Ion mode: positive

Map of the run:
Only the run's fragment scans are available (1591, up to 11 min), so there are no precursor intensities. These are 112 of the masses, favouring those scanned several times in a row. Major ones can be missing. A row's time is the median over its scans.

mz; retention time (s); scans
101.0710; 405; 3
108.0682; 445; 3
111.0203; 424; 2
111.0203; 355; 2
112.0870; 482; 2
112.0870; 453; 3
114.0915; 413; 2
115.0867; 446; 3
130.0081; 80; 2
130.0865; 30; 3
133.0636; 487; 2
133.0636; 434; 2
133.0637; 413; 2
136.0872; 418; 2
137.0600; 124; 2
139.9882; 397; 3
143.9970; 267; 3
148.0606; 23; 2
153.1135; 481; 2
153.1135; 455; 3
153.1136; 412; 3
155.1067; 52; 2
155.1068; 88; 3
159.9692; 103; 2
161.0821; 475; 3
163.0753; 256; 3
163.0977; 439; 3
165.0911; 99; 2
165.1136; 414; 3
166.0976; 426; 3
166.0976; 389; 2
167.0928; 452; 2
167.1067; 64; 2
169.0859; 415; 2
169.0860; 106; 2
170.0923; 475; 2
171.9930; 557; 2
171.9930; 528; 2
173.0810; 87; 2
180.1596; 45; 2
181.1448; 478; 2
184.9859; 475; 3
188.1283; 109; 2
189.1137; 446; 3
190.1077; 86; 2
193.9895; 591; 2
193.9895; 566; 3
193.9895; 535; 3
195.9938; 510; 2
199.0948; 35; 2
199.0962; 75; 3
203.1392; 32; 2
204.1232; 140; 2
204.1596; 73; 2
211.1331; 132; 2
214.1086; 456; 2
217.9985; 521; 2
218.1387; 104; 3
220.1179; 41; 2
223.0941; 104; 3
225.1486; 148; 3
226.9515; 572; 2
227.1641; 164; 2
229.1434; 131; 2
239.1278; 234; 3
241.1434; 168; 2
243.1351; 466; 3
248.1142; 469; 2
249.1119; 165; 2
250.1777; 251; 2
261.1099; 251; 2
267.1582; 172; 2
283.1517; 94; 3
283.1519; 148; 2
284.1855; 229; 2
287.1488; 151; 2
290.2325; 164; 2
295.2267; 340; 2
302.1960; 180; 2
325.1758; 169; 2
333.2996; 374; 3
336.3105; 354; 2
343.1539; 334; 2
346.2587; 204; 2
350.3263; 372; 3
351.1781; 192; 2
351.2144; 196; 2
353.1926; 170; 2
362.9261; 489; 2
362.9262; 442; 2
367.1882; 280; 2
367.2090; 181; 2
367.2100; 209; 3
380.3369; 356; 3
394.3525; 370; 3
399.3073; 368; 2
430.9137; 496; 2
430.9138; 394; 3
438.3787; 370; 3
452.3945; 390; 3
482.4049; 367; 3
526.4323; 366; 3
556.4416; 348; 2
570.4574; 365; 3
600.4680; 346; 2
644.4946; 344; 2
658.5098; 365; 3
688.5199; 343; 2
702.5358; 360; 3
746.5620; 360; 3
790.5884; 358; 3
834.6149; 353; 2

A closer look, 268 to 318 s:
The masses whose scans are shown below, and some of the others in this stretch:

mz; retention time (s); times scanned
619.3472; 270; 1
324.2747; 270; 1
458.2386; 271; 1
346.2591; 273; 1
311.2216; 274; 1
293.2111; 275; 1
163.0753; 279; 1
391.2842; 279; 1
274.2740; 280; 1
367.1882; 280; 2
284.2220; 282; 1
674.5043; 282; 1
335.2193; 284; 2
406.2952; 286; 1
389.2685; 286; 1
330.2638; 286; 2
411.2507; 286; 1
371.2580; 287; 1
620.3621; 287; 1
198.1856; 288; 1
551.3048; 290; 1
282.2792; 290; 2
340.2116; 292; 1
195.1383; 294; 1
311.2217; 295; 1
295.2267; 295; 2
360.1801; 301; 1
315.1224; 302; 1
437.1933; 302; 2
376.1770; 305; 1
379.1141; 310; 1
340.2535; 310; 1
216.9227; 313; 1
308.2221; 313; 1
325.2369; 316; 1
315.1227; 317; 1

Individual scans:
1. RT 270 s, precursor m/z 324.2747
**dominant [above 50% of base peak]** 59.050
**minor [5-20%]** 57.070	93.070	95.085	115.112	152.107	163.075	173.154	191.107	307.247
C16H38NO5+; most likely C16H34O5 as [M+NH4]+. No structure assigned. Likely class: Organooxygen compounds.
Assigned peaks: m/z 307.247 C16H35O5+; m/z 173.154 C10H21O2+; m/z 152.107 C9H14NO+; m/z 115.112 C7H15O+; m/z 95.085 C7H11+; m/z 93.070 C7H9+; m/z 59.050 C3H7O+; m/z 57.070 C4H9+

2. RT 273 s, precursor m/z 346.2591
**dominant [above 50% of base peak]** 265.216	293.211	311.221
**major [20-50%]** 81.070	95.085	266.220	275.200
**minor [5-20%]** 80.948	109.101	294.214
C18H36NO5+; most likely C18H32O5 as [M+NH4]+. No structure assigned.
Assigned peaks: m/z 311.221 C18H31O4+; m/z 293.211 C18H29O3+; m/z 275.200 C18H27O2+; m/z 265.216 C17H29O2+; m/z 109.101 C8H13+; m/z 95.085 C7H11+; m/z 81.070 C6H9+

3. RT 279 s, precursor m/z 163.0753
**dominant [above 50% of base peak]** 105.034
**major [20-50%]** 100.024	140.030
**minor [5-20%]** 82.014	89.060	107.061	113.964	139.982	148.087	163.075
Ion formula C10H11O2+; adduct and structure open.
Assigned peaks: m/z 163.075 C10H11O2+ (precursor); m/z 105.034 C7H5O+
Candidates, with the chance of each: 0.05 3-hydroxypropyl benzoate, O=C(OCCCO)c1ccccc1 as [M+H-H2O]+; 0.05 Benzoylacetone, CC(=O)CC(=O)c1ccccc1 as [M+H]+; 0.04 Allyl benzoate, C=CCOC(=O)c1ccccc1 as [M+H]+; 0.86 something else

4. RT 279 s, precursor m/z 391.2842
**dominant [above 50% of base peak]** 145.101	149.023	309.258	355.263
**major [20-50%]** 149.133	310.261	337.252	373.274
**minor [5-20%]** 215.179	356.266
Level 2: 12-Ketolithocholic acid | C24H38O4 | [M+H]+ | O=C1CC2C(CCC3CC(O)CCC32C)C2CCC(C(C)CCC(=O)O)C12C. Belongs to Lipids and lipid-like molecules > Steroids and steroid derivatives.
Assigned peaks: m/z 373.274 C24H37O3+; m/z 355.263 C24H35O2+; m/z 337.252 C24H33O+; m/z 309.258 C23H33+; m/z 215.179 C16H23+; m/z 149.133 C11H17+; m/z 145.101 C11H13+

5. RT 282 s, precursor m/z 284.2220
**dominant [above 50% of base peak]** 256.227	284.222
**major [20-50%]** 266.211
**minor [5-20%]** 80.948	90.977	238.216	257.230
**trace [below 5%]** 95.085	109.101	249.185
Ion formula C16H30NO3+; adduct and structure open.
Assigned peaks: m/z 284.222 C16H30NO3+ (precursor); m/z 266.211 C16H28NO2+; m/z 256.227 C15H30NO2+; m/z 249.185 C16H25O2+; m/z 238.216 C15H28NO+; m/z 109.101 C8H13+; m/z 95.085 C7H11+

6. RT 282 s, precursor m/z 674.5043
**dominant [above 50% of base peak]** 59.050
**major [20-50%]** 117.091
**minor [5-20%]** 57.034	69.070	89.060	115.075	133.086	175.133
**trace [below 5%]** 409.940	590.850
C33H68O12, seen as [M+NH4]+; assigned to PPG (11), CC(O)COC(C)COC(C)COC(C)COC(C)COC(C)COC(C)COC(C)COC(C)COC(C)COC(C)CO. Likely class: Organooxygen compounds.
Assigned peaks: m/z 175.133 C9H19O3+; m/z 133.086 C6H13O3+; m/z 117.091 C6H13O2+; m/z 115.075 C6H11O2+; m/z 89.060 C4H9O2+ (*COC(C)CO); m/z 69.070 C5H9+; m/z 59.050 C3H7O+; m/z 57.034 C3H5O+
Candidates for C33H68O12 [M+NH4]+, with the chance of each: 0.90 PPG (11), CC(O)COC(C)COC(C)COC(C)COC(C)COC(C)COC(C)COC(C)COC(C)COC(C)COC(C)CO; 0.10 something else

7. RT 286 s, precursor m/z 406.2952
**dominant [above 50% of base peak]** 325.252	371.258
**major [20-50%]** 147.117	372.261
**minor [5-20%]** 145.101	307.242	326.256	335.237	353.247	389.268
C24H40NO4+; most likely C24H36O4 as [M+NH4]+. No structure assigned. Likely class: Steroids and steroid derivatives.
Assigned peaks: m/z 389.268 C24H37O4+; m/z 371.258 C24H35O3+; m/z 353.247 C24H33O2+; m/z 335.237 C24H31O+; m/z 325.252 C23H33O+; m/z 307.242 C23H31+; m/z 147.117 C11H15+; m/z 145.101 C11H13+
Candidates for C24H36O4 [M+NH4]+, with the chance of each: 0.45 3,12-Diketocholanic acid, CC(CCC(=O)O)C1CCC2C3CCC4CC(=O)CCC4(C)C3CC(=O)C12C; 0.07 3,7-Diketocholanic acid, CC(CCC(=O)O)C1CCC2C3C(=O)CC4CC(=O)CCC4(C)C3CCC12C; 0.48 something else

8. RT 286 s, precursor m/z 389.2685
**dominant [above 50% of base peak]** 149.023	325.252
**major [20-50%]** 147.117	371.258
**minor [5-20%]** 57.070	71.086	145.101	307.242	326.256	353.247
Comes out with scan 7, and the two masses fit one molecule, C24H36O4, as [M+NH4]+ there and [M+H]+ here. So this ion is probably C24H37O4+.
Assigned peaks: m/z 371.258 C24H35O3+; m/z 353.247 C24H33O2+; m/z 325.252 C23H33O+; m/z 307.242 C23H31+; m/z 149.023 C8H5O3+; m/z 147.117 C11H15+; m/z 145.101 C11H13+; m/z 71.086 C5H11+; m/z 57.070 C4H9+

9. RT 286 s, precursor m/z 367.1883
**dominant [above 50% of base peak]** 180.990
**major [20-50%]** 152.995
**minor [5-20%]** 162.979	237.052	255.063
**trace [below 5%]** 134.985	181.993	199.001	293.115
C16H32O7P+; most likely C16H31O7P as [M+H]+. No structure assigned. Likely class: Organic phosphonic acids and derivatives.
Assigned peaks: m/z 255.063 C8H16O7P+; m/z 237.052 C8H14O6P+; m/z 180.990 C4H6O6P+; m/z 162.979 C4H4O5P+; m/z 152.995 C3H6O5P+; m/z 134.985 C3H4O4P+
Candidates for C16H31O7P [M+H]+, with the chance of each: 0.07 CCCCOC(=O)CC(C(=O)O)P(=O)(OCCCC)OCCCC (in silico); 0.05 CCCCOC(=O)CC(C(=O)OCCCC)P(=O)(OCC)OCC (in silico); 0.88 something else

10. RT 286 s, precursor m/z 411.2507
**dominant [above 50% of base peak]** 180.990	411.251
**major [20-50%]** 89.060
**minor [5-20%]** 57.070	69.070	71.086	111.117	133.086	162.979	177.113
Appears at about the same time as scan 7, and the two masses fit one molecule, C24H36O4, as [M+NH4]+ there and [M+Na]+ here. Tentatively 3,12-Diketocholanic acid, CC(CCC(=O)O)C1CCC2C3CCC4CC(=O)CCC4(C)C3CC(=O)C12C (C24H36O4, [M+Na]+). Likely class: Steroids and steroid derivatives. This ion alone may not settle the call.
Assigned peaks: m/z 411.251 C24H36NaO4+ (precursor); m/z 111.117 C8H15+; m/z 71.086 C5H11+; m/z 69.070 C5H9+; m/z 57.070 C4H9+

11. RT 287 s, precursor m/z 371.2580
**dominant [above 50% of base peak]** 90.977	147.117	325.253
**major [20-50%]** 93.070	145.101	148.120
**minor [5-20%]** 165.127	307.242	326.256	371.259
Comes out with scan 7, and the two masses fit one molecule, C24H36O4, as [M+NH4]+ there and [M+H-H2O]+ here. That would make the ion C24H35O3+.
Assigned peaks: m/z 371.259 C24H35O3+ (precursor); m/z 325.253 C23H33O+; m/z 307.242 C23H31+; m/z 165.127 C11H17O+; m/z 147.117 C11H15+; m/z 145.101 C11H13+; m/z 93.070 C7H9+
Candidates for C24H36O4 [M+H-H2O]+, with the chance of each: 0.42 3,12-Diketocholanic acid, CC(CCC(=O)O)C1CCC2C3CCC4CC(=O)CCC4(C)C3CC(=O)C12C; 0.58 something else

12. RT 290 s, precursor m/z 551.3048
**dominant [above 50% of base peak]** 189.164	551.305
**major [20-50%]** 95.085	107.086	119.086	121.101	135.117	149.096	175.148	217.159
C30H47O7S+; most likely C30H46O7S as [M+H]+. No structure assigned. Likely class: Prenol lipids.
Assigned peaks: m/z 551.305 C30H47O7S+ (precursor); m/z 217.159 C15H21O+; m/z 189.164 C14H21+; m/z 175.148 C13H19+; m/z 149.096 C10H13O+; m/z 135.117 C10H15+; m/z 121.101 C9H13+; m/z 119.086 C9H11+; m/z 107.086 C8H11+; m/z 95.085 C7H11+
Candidates for C30H46O7S [M+H]+, with the chance of each: 0.19 CC1(C(=O)O)CCC2(C)CCC3(C)C(=CC(=O)C4C5(C)CCC(OS(=O)(=O)O)C(C)(C)C5CCC43C)C2C1 (in silico); 0.81 something else

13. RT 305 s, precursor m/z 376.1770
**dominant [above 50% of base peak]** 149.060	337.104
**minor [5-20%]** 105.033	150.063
C20H22O6, seen as [M+NH4]+; assigned to Triethylene glycol dibenzoate, O=C(OCCOCCOCCOC(=O)c1ccccc1)c1ccccc1. Likely class: Benzene and substituted derivatives.
Assigned peaks: m/z 149.060 C9H9O2+ (*CCOC(=O)c1ccccc1); m/z 105.033 C7H5O+ benzoyl
Candidates for C20H22O6 [M+NH4]+, with the chance of each: 0.90 Triethylene glycol dibenzoate, O=C(OCCOCCOCCOC(=O)c1ccccc1)c1ccccc1; 0.10 something else

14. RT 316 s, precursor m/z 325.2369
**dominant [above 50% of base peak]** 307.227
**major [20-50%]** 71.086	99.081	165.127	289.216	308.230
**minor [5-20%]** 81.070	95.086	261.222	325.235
C19H33O4+; most likely C19H32O4 as [M+H]+. No structure assigned.
Assigned peaks: m/z 325.235 C19H33O4+ (precursor); m/z 307.227 C19H31O3+; m/z 289.216 C19H29O2+; m/z 261.222 C18H29O+; m/z 165.127 C11H17O+; m/z 99.081 C6H11O+; m/z 95.086 C7H11+; m/z 81.070 C6H9+; m/z 71.086 C5H11+

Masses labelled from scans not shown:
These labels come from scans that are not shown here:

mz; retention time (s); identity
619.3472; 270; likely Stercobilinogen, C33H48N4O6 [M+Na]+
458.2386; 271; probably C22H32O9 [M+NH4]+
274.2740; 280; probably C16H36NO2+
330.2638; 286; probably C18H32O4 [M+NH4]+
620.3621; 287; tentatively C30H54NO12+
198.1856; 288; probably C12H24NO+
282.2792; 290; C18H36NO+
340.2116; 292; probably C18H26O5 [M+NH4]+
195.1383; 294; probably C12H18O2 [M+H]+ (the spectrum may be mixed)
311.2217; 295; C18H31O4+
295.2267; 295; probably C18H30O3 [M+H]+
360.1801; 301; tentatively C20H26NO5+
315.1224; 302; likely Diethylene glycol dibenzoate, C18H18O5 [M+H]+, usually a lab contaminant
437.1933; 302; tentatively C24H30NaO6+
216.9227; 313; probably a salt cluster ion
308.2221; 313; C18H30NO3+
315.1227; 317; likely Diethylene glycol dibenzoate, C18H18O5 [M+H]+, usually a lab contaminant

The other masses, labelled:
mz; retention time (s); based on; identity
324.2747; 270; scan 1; probably C16H34O5 [M+NH4]+
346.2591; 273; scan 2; probably C18H32O5 [M+NH4]+
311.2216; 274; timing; probably [M+H-H2O]+ of the molecule that gives 346.2591 (C18H32O5)
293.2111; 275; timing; probably [M+H-2H2O]+ of the molecule that gives 346.2591 (C18H32O5)
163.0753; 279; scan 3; C10H11O2+
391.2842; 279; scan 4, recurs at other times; putatively 12-Ketolithocholic acid, C24H38O4 [M+H]+ (perhaps background, or a peak's tail)
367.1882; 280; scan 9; probably C16H31O7P [M+H]+
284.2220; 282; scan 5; C16H30NO3+
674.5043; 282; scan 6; PPG (11), C33H68O12 [M+NH4]+, usually a lab contaminant
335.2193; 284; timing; probably [M+Na]+ of the molecule that gives 330.2638 (C18H32O4)
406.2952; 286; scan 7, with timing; probably [M+NH4]+ of the molecule that gives 411.2507 (tentatively 3,12-Diketocholanic acid)
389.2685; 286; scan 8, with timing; probably [M+H]+ of the molecule that gives 411.2507 (tentatively 3,12-Diketocholanic acid)
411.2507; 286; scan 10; tentatively 3,12-Diketocholanic acid, C24H36O4 [M+Na]+
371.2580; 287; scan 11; C24H35O3+
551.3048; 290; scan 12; probably C30H46O7S [M+H]+
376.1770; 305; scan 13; Triethylene glycol dibenzoate, C20H22O6 [M+NH4]+, usually a lab contaminant
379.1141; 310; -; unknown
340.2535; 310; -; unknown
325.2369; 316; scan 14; probably C19H32O4 [M+H]+

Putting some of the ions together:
- At 273 s, 3 masses probably come from one molecule, C18H32O5: 346.2591 [M+NH4]+, 311.2216 [M+H-H2O]+ and 293.2111 [M+H-2H2O]+.
- At 286 s, 2 masses probably come from one molecule, C18H32O4: 330.2638 [M+NH4]+ and 335.2193 [M+Na]+.
- At 286 s, 3 masses probably come from one molecule, tentatively 3,12-Diketocholanic acid (C24H36O4): 411.2507 [M+Na]+, 389.2685 [M+H]+ and 406.2952 [M+NH4]+.